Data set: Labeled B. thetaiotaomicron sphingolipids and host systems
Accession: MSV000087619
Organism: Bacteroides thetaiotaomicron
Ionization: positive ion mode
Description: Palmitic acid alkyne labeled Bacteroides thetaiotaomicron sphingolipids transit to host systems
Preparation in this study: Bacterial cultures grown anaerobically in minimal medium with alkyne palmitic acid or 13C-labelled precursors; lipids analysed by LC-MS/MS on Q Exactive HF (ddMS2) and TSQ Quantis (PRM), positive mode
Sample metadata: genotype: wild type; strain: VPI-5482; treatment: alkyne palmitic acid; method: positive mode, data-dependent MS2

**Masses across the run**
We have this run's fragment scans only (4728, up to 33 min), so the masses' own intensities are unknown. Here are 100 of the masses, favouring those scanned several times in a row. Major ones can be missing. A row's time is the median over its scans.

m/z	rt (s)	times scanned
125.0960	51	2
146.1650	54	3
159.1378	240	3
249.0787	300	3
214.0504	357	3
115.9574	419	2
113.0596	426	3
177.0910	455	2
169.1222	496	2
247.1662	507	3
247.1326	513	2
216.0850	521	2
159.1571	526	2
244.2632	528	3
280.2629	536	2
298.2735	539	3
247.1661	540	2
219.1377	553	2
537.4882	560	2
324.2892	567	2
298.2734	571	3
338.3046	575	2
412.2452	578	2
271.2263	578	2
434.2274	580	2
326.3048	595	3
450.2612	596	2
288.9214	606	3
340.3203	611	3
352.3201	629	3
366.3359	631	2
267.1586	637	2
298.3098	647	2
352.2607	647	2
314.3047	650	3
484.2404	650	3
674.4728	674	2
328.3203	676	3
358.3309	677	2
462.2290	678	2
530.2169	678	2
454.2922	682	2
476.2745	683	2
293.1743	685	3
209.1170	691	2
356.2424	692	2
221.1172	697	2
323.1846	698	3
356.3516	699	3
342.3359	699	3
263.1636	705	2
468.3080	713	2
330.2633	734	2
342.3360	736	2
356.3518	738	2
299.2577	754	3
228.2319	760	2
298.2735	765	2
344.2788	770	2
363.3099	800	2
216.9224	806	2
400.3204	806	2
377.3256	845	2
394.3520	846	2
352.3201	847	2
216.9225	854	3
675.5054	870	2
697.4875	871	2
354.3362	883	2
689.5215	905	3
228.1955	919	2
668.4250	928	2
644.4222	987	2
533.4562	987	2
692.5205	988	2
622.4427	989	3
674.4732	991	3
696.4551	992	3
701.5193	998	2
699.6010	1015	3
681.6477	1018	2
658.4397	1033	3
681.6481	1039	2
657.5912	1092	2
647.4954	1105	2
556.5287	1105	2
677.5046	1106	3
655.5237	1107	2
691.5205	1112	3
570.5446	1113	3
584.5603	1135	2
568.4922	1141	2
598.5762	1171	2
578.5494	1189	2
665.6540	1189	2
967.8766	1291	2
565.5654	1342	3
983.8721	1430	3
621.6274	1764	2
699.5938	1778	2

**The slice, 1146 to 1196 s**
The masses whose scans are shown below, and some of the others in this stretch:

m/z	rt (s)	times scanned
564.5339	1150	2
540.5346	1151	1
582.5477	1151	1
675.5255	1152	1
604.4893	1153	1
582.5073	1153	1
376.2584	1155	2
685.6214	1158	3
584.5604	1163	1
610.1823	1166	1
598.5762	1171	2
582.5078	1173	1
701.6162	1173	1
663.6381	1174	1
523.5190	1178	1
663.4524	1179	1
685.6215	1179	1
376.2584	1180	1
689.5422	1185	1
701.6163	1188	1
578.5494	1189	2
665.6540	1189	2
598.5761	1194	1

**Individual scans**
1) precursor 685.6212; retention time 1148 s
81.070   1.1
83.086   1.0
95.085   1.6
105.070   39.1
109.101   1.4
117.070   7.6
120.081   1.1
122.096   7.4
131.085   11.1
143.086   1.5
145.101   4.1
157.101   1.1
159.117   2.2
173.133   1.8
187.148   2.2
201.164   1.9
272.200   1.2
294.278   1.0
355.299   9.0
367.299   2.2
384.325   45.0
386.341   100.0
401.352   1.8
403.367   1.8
Ion formula probably C44H81N2O3+.
Structure candidates for C44H80N2O3 [M+H]+, most likely first: CCCCCCCCCCCCCCCCCC(=O)NCc1cccc(CNC(=O)CCCCCCCCCCC(O)CCCCCC)c1 0.15; CCCCCCCCCCCCCCCCCC(=O)NCc1ccc(CNC(=O)CCCCCCCCCCC(O)CCCCCC)cc1 (in silico) 0.04; something else 0.81
Fragment ions: 105.070: C8H9+; 117.070: C9H9+; 122.096: C8H12N+; 131.085: C10H11+; 145.101: C11H13+; 355.299: C25H39O+; 384.325: C26H42NO+; 386.341: C26H44NO+

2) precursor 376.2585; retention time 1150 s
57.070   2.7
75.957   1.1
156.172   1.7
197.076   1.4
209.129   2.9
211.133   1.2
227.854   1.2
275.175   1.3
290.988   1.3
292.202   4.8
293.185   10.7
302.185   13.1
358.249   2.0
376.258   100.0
Likely CC(C)(C)C(=O)Nc1cc(NC(=O)C(C)(C)C)cc(NC(=O)C(C)(C)C)c1 (C21H33N3O3, [M+H]+).
Structure candidates for C21H33N3O3 [M+H]+, most likely first: CC(C)(C)C(=O)Nc1cc(NC(=O)C(C)(C)C)cc(NC(=O)C(C)(C)C)c1 0.75; something else 0.25
Fragment ions: 57.070: C4H9+ (piece *C(C)(C)C); 209.129: C11H17N2O2+ (C10H17NO lost); 211.133: C12H19O3+ (C9H15N3 lost); 275.175: C16H23N2O2+ (piece *c1cc(NC(=O)C(C)(C)C)cc(NC(=O)C(C)(C)C)c1); 292.202: C16H26N3O2+ (piece *Nc1cc(NC(=O)C(C)(C)C)cc(NC(=O)C(C)(C)C)c1); 293.185: C16H25N2O3+ (C5H9N lost); 302.185: C17H24N3O2+ (C4H10O lost); 358.249: C21H32N3O2+ (H2O lost); 376.258: C21H34N3O3+ (precursor)

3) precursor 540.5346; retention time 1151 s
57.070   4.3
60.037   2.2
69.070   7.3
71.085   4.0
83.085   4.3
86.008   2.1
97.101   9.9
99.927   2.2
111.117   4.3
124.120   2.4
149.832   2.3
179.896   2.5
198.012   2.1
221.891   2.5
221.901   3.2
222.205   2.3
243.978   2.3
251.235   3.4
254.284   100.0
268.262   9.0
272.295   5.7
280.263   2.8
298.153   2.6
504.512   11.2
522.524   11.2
Ion C34H70NO3+, likely [M+H]+ of C34H69NO3; structure open.
Fragment ions: 57.070: C4H9+; 69.070: C5H9+; 71.085: C5H11+; 83.085: C6H11+; 97.101: C7H13+; 111.117: C8H15+; 254.284: C17H36N+; 268.262: C17H34NO+; 272.295: C17H38NO+; 504.512: C34H66NO+ (2 H2O lost); 522.524: C34H68NO2+ (H2O lost)

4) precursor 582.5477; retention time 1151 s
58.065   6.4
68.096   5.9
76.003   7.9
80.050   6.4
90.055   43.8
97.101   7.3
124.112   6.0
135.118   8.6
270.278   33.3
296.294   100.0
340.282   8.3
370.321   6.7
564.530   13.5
Low-mass fragments fit 124.112 C8H14N+, 97.101 C7H13+, 90.055 C3H8NO2+, 80.050 C5H6N+, 58.065 C3H8N+.

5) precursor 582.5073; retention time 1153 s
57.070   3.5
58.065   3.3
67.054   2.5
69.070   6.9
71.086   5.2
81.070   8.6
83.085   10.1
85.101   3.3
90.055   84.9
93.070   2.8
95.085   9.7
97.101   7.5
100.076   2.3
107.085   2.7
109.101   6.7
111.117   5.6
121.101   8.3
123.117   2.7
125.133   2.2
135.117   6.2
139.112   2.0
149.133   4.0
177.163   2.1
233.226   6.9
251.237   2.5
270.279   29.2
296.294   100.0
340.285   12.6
Formula candidates: C35H68NO5+, score 0.50. If C35H68NO5+: peaks explained: 340.285 C20H38NO3+, 296.294 C19H38NO+, 270.279 C17H36NO+, 233.226 C17H29+, 149.133 C11H17+, 135.117 C10H15+, 121.101 C9H13+, 111.117 C8H15+, 109.101 C8H13+, 97.101 C7H13+, 95.085 C7H11+, 83.085 C6H11+, 81.070 C6H9+, 71.086 C5H11+, 69.070 C5H9+.

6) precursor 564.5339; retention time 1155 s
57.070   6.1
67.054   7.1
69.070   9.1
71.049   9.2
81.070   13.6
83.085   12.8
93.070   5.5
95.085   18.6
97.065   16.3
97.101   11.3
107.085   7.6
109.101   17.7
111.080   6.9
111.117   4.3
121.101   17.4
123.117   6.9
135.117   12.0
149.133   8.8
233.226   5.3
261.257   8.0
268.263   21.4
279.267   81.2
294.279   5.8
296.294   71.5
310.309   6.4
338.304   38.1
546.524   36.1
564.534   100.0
Ion formula probably C36H70NO3+.
Fragment ions: 57.070: C4H9+; 67.054: C5H7+; 69.070: C5H9+; 71.049: C4H7O+; 81.070: C6H9+; 83.085: C6H11+; 93.070: C7H9+; 95.085: C7H11+; 97.065: C6H9O+; 97.101: C7H13+; 107.085: C8H11+; 109.101: C8H13+; 111.080: C7H11O+; 111.117: C8H15+; 121.101: C9H13+; 123.117: C9H15+; 135.117: C10H15+; 149.133: C11H17+; 233.226: C17H29+; 261.257: C19H33+; 268.263: C17H34NO+; 279.267: C19H35O+; 294.279: C19H36NO+; 296.294: C19H38NO+; 310.309: C20H40NO+; 338.304: C21H40NO2+; 546.524: C36H68NO2+ (H2O lost); 564.534: C36H70NO3+ (precursor)

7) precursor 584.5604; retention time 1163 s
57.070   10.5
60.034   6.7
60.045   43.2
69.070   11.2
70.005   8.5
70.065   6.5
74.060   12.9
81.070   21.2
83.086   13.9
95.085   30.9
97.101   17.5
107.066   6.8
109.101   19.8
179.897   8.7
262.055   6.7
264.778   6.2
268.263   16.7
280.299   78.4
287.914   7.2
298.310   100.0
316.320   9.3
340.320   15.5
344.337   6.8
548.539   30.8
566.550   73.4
Ion C36H74NO4+, likely [M+H]+ of C36H73NO4; structure open.
Fragment ions: 57.070: C4H9+; 60.045: C2H6NO+; 69.070: C5H9+; 70.065: C4H8N+; 74.060: C3H8NO+; 81.070: C6H9+; 83.086: C6H11+; 95.085: C7H11+; 97.101: C7H13+; 109.101: C8H13+; 268.263: C17H34NO+; 280.299: C19H38N+; 298.310: C19H40NO+; 548.539: C36H70NO2+ (2 H2O lost); 566.550: C36H72NO3+ (H2O lost)

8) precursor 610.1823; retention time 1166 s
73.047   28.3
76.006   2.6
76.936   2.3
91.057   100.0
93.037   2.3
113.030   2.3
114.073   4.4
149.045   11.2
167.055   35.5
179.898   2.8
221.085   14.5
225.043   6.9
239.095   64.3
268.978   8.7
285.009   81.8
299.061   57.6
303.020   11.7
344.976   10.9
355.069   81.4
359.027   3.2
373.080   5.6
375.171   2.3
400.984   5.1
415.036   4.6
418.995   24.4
Likely siloxane background ion.

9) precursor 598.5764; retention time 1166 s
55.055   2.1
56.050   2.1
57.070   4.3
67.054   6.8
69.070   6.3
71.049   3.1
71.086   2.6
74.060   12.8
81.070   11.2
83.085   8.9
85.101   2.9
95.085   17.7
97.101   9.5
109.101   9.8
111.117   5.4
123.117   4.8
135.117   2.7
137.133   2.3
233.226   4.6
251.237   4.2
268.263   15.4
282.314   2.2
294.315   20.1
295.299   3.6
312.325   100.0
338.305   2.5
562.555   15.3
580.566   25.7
Ion C37H76NO4+, likely [M+H]+ of C37H75NO4; structure open.
Fragment ions: 57.070: C4H9+; 67.054: C5H7+; 69.070: C5H9+; 74.060: C3H8NO+; 81.070: C6H9+; 83.085: C6H11+; 95.085: C7H11+; 97.101: C7H13+; 109.101: C8H13+; 111.117: C8H15+; 123.117: C9H15+; 233.226: C17H29+; 251.237: C17H31O+; 268.263: C17H34NO+; 294.315: C20H40N+; 312.325: C20H42NO+; 562.555: C37H72NO2+ (2 H2O lost); 580.566: C37H74NO3+ (H2O lost)

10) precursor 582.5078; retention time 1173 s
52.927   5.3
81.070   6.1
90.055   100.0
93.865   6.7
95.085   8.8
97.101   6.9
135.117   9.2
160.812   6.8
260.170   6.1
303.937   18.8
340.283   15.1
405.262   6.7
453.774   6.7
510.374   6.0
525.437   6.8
Low-mass fragments fit 135.117 C10H15+, 97.101 C7H13+, 95.085 C7H11+, 90.055 C3H8NO2+, 81.070 C6H9+. Formula candidates: C35H68NO5+, score 0.48.

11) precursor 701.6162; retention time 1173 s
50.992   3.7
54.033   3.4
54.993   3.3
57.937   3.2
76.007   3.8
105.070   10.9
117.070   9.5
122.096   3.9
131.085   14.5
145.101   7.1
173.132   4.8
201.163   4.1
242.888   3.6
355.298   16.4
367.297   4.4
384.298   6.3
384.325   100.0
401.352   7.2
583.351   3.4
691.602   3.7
Ion formula probably C44H81N2O4+.
Structure candidates for C44H80N2O4 [M+H]+, most likely first: CCCCCCC(O)CCCCCCCCCCC(=O)NCc1cccc(CNC(=O)CCCCCCCCCCC(O)CCCCCC)c1 0.52; something else 0.48
Fragment ions: 105.070: C8H9+; 117.070: C9H9+; 131.085: C10H11+; 145.101: C11H13+; 173.132: C13H17+; 201.163: C15H21+; 384.325: C26H42NO+; 401.352: C26H45N2O+

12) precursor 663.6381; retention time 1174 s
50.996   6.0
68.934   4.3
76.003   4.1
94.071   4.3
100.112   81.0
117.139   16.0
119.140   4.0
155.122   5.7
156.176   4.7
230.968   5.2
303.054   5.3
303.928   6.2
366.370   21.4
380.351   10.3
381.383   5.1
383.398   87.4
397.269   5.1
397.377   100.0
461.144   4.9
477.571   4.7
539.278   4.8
Low-mass fragments fit 117.139 C6H17N2+, 100.112 C6H14N+. Formula candidates: C42H83N2O3+, score 0.25.

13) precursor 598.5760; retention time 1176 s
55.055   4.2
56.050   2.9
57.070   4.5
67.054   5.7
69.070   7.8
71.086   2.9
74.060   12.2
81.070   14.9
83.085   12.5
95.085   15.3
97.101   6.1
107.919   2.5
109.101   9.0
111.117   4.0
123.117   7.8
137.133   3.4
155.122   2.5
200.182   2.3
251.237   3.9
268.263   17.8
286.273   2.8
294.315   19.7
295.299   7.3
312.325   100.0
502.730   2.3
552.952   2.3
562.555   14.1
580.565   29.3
Ion C37H76NO4+, likely [M+H]+ of C37H75NO4; structure open.
Fragment ions: 55.055: C4H7+; 57.070: C4H9+; 67.054: C5H7+; 69.070: C5H9+; 74.060: C3H8NO+; 81.070: C6H9+; 83.085: C6H11+; 95.085: C7H11+; 97.101: C7H13+; 109.101: C8H13+; 123.117: C9H15+; 268.263: C17H34NO+; 294.315: C20H40N+; 295.299: C20H39O+; 312.325: C20H42NO+; 562.555: C37H72NO2+ (2 H2O lost); 580.565: C37H74NO3+ (H2O lost)

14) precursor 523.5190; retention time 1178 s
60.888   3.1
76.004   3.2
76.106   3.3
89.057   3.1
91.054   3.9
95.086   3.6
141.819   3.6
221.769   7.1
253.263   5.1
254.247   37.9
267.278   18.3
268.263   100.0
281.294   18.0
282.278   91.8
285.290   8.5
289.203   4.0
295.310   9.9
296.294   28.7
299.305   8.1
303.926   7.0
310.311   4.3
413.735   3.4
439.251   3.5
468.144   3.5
Ion C33H67N2O2+, likely [M+H]+ of C33H66N2O2; structure open. Class: Fatty Acyls.
Structure candidates for C33H66N2O2 [M+H]+, most likely first: N-[(hexadecanoylamino)methyl]hexadecanamide, CCCCCCCCCCCCCCCC(=O)NCNC(=O)CCCCCCCCCCCCCCC 0.11; CCCCCCCCCCCCCCCC(=O)NCCNC(=O)CCCCCCCCCCCCCC (in silico) 0.07; N-[3-(pentadecanoylamino)propyl]pentadecanamide, CCCCCCCCCCCCCCC(=O)NCCCNC(=O)CCCCCCCCCCCCCC 0.04; something else 0.78
Fragment ions: 253.263: C16H33N2+; 254.247: C16H32NO+; 267.278: C17H35N2+; 268.263: C17H34NO+; 281.294: C18H37N2+; 282.278: C18H36NO+; 285.290: C17H37N2O+; 295.310: C19H39N2+; 296.294: C19H38NO+; 299.305: C18H39N2O+; 310.311: C20H40NO+

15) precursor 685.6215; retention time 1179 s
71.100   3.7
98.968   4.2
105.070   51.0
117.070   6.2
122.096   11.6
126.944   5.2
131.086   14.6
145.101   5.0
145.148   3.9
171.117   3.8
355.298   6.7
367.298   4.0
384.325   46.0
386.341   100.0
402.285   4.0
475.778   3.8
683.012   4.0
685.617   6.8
Ion formula probably C44H81N2O3+.
Structure candidates for C44H80N2O3 [M+H]+, most likely first: CCCCCCCCCCCCCCCCCC(=O)NCc1cccc(CNC(=O)CCCCCCCCCCC(O)CCCCCC)c1 0.15; CCCCCCCCCCCCCCCCCC(=O)NCc1ccc(CNC(=O)CCCCCCCCCCC(O)CCCCCC)cc1 (in silico) 0.04; something else 0.81
Fragment ions: 105.070: C8H9+; 117.070: C9H9+; 122.096: C8H12N+; 131.086: C10H11+; 145.101: C11H13+; 355.298: C25H39O+; 384.325: C26H42NO+; 386.341: C26H44NO+; 685.617: C44H81N2O3+ (precursor)

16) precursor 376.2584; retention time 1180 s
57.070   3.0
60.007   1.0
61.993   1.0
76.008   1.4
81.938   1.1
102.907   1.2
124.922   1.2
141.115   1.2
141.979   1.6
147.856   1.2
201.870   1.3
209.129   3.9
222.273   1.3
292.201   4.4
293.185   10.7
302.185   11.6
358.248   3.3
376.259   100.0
Likely CC(C)(C)C(=O)Nc1cc(NC(=O)C(C)(C)C)cc(NC(=O)C(C)(C)C)c1 (C21H33N3O3, [M+H]+).
Structure candidates for C21H33N3O3 [M+H]+, most likely first: CC(C)(C)C(=O)Nc1cc(NC(=O)C(C)(C)C)cc(NC(=O)C(C)(C)C)c1 0.74; something else 0.26
Fragment ions: 57.070: C4H9+ (piece *C(C)(C)C); 209.129: C11H17N2O2+ (C10H17NO lost); 292.201: C16H26N3O2+ (piece *Nc1cc(NC(=O)C(C)(C)C)cc(NC(=O)C(C)(C)C)c1); 293.185: C16H25N2O3+ (C5H9N lost); 302.185: C17H24N3O2+ (C4H10O lost); 358.248: C21H32N3O2+ (H2O lost); 376.259: C21H34N3O3+ (precursor)

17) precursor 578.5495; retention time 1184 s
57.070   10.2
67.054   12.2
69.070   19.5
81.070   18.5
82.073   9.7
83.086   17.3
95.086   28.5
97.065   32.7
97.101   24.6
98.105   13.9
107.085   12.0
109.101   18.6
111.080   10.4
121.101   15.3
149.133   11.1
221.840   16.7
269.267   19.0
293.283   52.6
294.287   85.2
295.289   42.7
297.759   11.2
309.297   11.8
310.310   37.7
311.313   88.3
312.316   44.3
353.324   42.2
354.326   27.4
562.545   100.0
Low-mass fragments fit 121.101 C9H13+, 111.080 C7H11O+, 109.101 C8H13+, 107.085 C8H11+, 97.101 C7H13+, 97.065 C6H9O+, 95.086 C7H11+, 83.086 C6H11+, 81.070 C6H9+, 69.070 C5H9+, 67.054 C5H7+, 57.070 C4H9+.

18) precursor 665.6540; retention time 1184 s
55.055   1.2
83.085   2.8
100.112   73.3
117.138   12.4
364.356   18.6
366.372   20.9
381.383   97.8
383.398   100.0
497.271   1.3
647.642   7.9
Ion C42H85N2O3+, likely [M+H]+ of C42H84N2O3; structure open.
Structure candidates for C42H84N2O3 [M+H]+, most likely first: CCCCCCCCCCCCCCCCCC(=O)NCCCCCCNC(=O)CCCCCCCCCCC(O)CCCCCC (in silico) 0.18; CCCCCCCCCCCCCCCCCC(=O)NCCCCCCNC(=O)CC(O)CCCCCCCCCCCCCCC (in silico) 0.03; something else 0.79
Fragment ions: 100.112: C6H14N+; 117.138: C6H17N2+; 364.356: C24H46NO+; 366.372: C24H48NO+; 381.383: C24H49N2O+; 383.398: C24H51N2O+; 647.642: C42H83N2O2+ (H2O lost)

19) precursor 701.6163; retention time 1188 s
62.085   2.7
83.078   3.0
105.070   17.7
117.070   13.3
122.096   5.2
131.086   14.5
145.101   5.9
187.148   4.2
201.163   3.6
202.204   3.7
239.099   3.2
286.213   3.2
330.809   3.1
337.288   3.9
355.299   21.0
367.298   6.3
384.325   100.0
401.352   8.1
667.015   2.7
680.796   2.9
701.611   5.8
Ion formula probably C44H81N2O4+.
Structure candidates for C44H80N2O4 [M+H]+, most likely first: CCCCCCC(O)CCCCCCCCCCC(=O)NCc1cccc(CNC(=O)CCCCCCCCCCC(O)CCCCCC)c1 0.53; something else 0.47
Fragment ions: 105.070: C8H9+; 117.070: C9H9+; 122.096: C8H12N+; 131.086: C10H11+; 145.101: C11H13+; 187.148: C14H19+; 355.299: C25H39O+; 367.298: C26H39O+; 384.325: C26H42NO+; 401.352: C26H45N2O+; 701.611: C44H81N2O4+ (precursor)

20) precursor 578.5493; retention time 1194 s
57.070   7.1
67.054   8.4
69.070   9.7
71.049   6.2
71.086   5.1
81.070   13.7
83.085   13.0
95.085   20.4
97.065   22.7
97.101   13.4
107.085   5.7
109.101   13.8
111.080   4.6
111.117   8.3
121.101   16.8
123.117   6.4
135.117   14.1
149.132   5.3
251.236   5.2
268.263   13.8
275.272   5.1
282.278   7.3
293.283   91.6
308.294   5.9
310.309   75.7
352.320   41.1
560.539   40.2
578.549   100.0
Level 4: C37H71NO3 | [M+H]+.
Fragment ions: 57.070: C4H9+; 67.054: C5H7+; 69.070: C5H9+; 71.049: C4H7O+; 71.086: C5H11+; 81.070: C6H9+; 83.085: C6H11+; 95.085: C7H11+; 97.065: C6H9O+; 97.101: C7H13+; 107.085: C8H11+; 109.101: C8H13+; 111.080: C7H11O+; 111.117: C8H15+; 121.101: C9H13+; 123.117: C9H15+; 135.117: C10H15+; 149.132: C11H17+; 251.236: C17H31O+; 268.263: C17H34NO+; 275.272: C20H35+; 282.278: C18H36NO+; 293.283: C20H37O+; 308.294: C20H38NO+; 310.309: C20H40NO+; 352.320: C22H42NO2+; 560.539: C37H70NO2+ (H2O lost); 578.549: C37H72NO3+ (precursor)

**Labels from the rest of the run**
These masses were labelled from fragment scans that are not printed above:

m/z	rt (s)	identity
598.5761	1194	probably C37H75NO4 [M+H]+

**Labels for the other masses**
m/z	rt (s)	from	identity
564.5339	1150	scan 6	tentatively C36H70NO3+
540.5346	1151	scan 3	probably C34H69NO3 [M+H]+
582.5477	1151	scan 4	no label
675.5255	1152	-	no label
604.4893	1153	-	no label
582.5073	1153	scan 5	no label
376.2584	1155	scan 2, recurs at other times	likely CC(C)(C)C(=O)Nc1cc(NC(=O)C(C)(C)C)cc(NC(=O)C(C)(C)C)c1, C21H33N3O3 [M+H]+, usually a lab contaminant (perhaps background, or a peak's tail)
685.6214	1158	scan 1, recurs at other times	tentatively C44H81N2O3+ (perhaps background, or a peak's tail)
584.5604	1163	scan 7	probably C36H73NO4 [M+H]+
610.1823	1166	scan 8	probably a siloxane background ion
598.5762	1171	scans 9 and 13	probably C37H75NO4 [M+H]+
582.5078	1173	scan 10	no label
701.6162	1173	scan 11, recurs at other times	tentatively C44H81N2O4+ (perhaps background, or a peak's tail)
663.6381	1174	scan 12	no label
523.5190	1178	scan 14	probably C33H66N2O2 [M+H]+
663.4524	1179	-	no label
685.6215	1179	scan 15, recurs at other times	tentatively C44H81N2O3+ (perhaps background, or a peak's tail)
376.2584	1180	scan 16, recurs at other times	likely CC(C)(C)C(=O)Nc1cc(NC(=O)C(C)(C)C)cc(NC(=O)C(C)(C)C)c1, C21H33N3O3 [M+H]+, usually a lab contaminant (perhaps background, or a peak's tail)
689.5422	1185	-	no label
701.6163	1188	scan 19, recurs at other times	tentatively C44H81N2O4+ (perhaps background, or a peak's tail)
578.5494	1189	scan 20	probably C37H71NO3 [M+H]+
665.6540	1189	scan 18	probably C42H84N2O3 [M+H]+